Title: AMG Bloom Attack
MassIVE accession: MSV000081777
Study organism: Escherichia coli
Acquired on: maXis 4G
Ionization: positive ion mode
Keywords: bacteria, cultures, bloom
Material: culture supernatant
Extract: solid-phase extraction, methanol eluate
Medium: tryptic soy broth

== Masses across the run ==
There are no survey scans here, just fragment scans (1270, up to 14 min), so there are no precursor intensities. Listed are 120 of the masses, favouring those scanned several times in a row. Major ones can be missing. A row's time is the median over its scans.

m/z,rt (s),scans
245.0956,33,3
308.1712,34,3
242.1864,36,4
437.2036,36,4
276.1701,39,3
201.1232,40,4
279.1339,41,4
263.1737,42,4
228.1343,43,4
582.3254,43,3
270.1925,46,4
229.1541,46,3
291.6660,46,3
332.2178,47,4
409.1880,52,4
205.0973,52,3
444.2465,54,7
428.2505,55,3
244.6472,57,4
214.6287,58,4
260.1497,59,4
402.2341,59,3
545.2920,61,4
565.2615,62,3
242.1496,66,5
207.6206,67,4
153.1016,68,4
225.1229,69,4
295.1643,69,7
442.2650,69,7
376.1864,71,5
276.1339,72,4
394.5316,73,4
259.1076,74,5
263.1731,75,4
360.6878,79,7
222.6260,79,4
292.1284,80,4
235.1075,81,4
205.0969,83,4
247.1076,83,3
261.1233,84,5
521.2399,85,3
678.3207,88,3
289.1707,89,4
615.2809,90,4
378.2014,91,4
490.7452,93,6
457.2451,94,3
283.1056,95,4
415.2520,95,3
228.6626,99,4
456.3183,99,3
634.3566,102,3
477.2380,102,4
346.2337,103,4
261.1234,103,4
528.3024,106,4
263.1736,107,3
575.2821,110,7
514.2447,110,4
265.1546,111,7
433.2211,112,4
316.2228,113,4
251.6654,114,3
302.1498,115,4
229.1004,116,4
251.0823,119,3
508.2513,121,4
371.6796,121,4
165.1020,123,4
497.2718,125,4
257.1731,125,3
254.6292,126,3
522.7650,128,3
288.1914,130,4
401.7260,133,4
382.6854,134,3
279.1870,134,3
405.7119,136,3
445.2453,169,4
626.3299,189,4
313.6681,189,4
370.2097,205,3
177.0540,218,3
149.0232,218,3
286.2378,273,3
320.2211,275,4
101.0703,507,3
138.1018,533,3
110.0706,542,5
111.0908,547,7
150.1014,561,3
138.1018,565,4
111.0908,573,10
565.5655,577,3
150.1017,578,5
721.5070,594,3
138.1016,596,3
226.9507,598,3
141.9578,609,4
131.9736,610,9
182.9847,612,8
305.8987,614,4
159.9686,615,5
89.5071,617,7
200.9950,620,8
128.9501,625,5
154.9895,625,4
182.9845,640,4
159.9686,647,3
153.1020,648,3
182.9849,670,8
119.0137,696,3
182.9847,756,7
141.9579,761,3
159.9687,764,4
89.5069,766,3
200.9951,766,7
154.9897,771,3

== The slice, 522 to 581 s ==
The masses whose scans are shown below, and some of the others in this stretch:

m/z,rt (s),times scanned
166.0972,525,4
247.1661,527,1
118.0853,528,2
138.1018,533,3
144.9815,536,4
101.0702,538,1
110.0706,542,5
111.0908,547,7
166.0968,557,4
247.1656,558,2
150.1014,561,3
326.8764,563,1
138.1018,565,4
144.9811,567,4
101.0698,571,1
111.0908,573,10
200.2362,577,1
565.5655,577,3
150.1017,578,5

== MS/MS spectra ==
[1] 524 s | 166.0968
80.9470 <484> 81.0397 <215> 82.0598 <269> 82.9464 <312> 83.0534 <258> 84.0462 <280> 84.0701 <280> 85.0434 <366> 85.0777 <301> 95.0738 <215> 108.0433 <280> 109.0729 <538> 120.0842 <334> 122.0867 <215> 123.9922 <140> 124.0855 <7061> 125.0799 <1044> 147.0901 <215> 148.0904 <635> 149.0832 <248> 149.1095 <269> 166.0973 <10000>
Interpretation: Ion C8H12N3O+, likely [M+H]+ of C8H11N3O; structure open. This scan alone may not settle the call. Confidence 0.84.
Possible structures for C8H11N3O [M+H]+ (probability):
  N-(2,5-dimethylpyrimidin-4-yl)acetamide, CC(=O)Nc1nc(C)ncc1C (in silico), p=8%
  CC(=O)Nc1cnc(C)nc1C (in silico), p=4%
  CC(=O)Nc1nc(C)cnc1C (in silico), p=3%
  not listed, p=85%
Peak assignments:
  124.0855 = C6H10N3+ (loss of C2H2O)
  166.0973 = precursor

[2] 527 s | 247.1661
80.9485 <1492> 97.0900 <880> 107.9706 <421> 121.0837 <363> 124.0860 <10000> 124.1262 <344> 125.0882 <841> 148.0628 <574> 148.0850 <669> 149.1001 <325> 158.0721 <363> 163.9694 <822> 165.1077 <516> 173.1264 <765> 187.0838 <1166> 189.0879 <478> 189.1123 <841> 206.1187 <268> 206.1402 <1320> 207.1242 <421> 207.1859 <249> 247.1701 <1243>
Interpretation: Composition C12H19N6+; not identified further. This scan alone may not settle the call. Confidence 0.95.
Peak assignments:
  124.0860 = C6H10N3+
  148.0628 = C6H6N5+ (loss of C6H13N)
  148.0850 = C8H10N3+ (loss of C4H9N3)
  189.0879 = C8H9N6+ (loss of C4H10)
  189.1123 = C10H13N4+ (loss of C2H6N2)
  206.1402 = C10H16N5+ (loss of C2H3N)

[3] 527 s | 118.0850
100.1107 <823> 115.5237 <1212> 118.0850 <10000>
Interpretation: Composition C5H12NO2+; not identified further. This scan alone may not settle the call.

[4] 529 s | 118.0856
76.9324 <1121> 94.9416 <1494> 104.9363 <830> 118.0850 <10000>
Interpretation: Composition C5H12NO2+; not identified further. This scan alone may not settle the call.

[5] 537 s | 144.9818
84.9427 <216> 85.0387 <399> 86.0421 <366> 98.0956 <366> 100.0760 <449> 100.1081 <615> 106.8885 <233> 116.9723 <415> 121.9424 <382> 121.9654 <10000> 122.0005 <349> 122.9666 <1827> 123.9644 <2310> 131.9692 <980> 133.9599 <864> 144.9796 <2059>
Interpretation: Reads as inorganic or metal-containing ion. This scan alone may not settle the call. Confidence 0.78.

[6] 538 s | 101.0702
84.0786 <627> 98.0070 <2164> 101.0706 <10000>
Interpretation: Best ion formula, uncertain: C4H9N2O+. This scan alone may not settle the call.

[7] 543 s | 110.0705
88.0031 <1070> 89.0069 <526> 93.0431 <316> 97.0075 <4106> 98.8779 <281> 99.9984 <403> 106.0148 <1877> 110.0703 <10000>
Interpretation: Ion C5H8N3+, likely [M+H]+ of C5H7N3; structure open.

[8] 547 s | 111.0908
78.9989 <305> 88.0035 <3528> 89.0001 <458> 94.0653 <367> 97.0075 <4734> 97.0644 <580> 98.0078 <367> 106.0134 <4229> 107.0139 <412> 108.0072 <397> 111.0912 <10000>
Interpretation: Best ion formula, uncertain: C6H11N2+. This scan alone may not settle the call.

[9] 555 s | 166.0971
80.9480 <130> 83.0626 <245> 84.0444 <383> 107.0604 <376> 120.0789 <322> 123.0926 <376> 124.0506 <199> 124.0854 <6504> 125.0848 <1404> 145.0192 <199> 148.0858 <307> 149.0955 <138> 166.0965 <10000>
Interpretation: Ion C8H12N3O+, likely [M+H]+ of C8H11N3O; structure open. Confidence 0.87.
Possible structures for C8H11N3O [M+H]+ (probability):
  N-(2,5-dimethylpyrimidin-4-yl)acetamide, CC(=O)Nc1nc(C)ncc1C (in silico), p=9%
  CC(=O)Nc1cnc(C)nc1C (in silico), p=4%
  CC(=O)Nc1nc(C)cnc1C (in silico), p=4%
  not listed, p=83%
Peak assignments:
  84.0444 = C4H6NO+ (loss of C4H6N2)
  107.0604 = C6H7N2+ (loss of C2H5NO)
  123.0926 = C7H11N2+ (loss of HNCO)
  124.0854 = C6H10N3+ (loss of C2H2O)
  148.0858 = C8H10N3+ (loss of H2O)
  166.0965 = precursor

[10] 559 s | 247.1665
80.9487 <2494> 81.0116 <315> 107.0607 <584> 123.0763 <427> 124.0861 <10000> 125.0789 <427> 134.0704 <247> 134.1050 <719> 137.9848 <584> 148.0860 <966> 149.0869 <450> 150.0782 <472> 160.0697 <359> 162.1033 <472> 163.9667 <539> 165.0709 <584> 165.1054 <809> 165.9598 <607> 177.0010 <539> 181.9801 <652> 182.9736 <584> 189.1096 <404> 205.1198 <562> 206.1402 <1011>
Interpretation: Best ion formula, uncertain: C12H19N6+. This scan alone may not settle the call. Confidence 0.90.
Peak assignments:
  107.0607 = C6H7N2+
  124.0861 = C6H10N3+
  148.0860 = C8H10N3+ (loss of C4H9N3)
  150.0782 = C6H8N5+ (loss of C6H11N)
  162.1033 = C9H12N3+ (loss of C3H7N3)
  205.1198 = C9H13N6+ (loss of C3H6)
  206.1402 = C10H16N5+ (loss of C2H3N)

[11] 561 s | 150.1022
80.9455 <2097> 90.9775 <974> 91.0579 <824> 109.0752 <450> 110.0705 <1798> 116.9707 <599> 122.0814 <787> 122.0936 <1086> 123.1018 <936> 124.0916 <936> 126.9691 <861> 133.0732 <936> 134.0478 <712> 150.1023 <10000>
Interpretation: Best ion formula, uncertain: C8H12N3+. This scan alone may not settle the call.

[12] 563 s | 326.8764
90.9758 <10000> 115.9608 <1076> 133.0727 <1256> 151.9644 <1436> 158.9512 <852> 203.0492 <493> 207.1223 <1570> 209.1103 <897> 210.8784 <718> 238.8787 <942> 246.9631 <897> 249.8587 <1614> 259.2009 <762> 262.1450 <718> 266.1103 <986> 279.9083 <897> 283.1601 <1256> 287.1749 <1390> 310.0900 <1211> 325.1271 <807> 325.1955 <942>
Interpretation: Likely salt cluster ion: C2H6O6Cl2Na4K+. This scan alone may not settle the call. Confidence 0.94.

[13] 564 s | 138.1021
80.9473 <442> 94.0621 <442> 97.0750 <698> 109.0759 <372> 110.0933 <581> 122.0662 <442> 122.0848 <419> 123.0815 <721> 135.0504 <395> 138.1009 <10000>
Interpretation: Best ion formula, uncertain: C7H12N3+.

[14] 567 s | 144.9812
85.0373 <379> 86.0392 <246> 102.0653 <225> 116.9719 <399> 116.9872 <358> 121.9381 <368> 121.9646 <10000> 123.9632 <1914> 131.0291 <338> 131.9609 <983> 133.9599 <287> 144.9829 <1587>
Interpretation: Reads as inorganic or metal-containing ion. Confidence 0.80.

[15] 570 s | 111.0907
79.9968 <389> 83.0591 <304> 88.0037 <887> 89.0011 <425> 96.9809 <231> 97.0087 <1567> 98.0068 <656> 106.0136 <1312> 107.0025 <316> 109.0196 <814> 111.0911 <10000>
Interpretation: Best ion formula, uncertain: C6H11N2+. This scan alone may not settle the call.

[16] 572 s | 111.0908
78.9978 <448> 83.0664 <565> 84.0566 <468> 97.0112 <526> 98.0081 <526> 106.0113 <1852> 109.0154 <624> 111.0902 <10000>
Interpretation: Best ion formula, uncertain: C6H11N2+. This scan alone may not settle the call.

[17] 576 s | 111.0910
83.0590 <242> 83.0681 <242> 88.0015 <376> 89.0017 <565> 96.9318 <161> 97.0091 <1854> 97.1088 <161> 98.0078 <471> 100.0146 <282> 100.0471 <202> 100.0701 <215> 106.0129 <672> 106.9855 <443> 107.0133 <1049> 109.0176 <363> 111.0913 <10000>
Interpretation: Best ion formula, uncertain: C6H11N2+. This scan alone may not settle the call.

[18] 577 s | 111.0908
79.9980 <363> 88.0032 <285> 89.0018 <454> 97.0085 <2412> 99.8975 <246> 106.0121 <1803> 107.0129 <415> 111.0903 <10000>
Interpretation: Best ion formula, uncertain: C6H11N2+.

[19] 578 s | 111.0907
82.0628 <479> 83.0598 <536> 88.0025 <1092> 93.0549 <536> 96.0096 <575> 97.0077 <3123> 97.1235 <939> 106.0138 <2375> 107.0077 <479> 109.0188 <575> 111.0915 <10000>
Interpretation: Best ion formula, uncertain: C6H11N2+. This scan alone may not settle the call.

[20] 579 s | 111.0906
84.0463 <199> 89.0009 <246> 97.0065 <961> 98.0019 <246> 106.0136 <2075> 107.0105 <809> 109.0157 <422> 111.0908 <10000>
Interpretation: Best ion formula, uncertain: C6H11N2+.

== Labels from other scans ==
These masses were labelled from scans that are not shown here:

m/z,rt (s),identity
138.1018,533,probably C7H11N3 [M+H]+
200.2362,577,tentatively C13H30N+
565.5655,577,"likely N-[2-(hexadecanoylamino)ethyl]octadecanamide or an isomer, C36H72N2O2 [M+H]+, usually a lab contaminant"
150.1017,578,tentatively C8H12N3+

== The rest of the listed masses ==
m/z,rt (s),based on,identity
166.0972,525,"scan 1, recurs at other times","probably C8H11N3O [M+H]+ (perhaps background, or a peak's tail)"
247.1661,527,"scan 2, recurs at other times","probably C12H19N6+ (perhaps background, or a peak's tail)"
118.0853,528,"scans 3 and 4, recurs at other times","probably C5H12NO2+ (perhaps background, or a peak's tail)"
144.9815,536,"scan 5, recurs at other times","probably an inorganic or metal-containing ion (perhaps background, or a peak's tail)"
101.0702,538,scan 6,tentatively C4H9N2O+
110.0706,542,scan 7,probably C5H7N3 [M+H]+
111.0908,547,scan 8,tentatively C6H11N2+
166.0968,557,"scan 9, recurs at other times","probably C8H11N3O [M+H]+ (perhaps background, or a peak's tail)"
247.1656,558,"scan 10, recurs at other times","tentatively C12H19N6+ (perhaps background, or a peak's tail)"
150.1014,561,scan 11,tentatively C8H12N3+
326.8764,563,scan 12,probably a salt cluster ion
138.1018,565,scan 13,tentatively C7H12N3+
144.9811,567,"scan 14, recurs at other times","probably an inorganic or metal-containing ion (perhaps background, or a peak's tail)"
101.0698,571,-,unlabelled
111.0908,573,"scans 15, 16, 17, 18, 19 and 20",tentatively C6H11N2+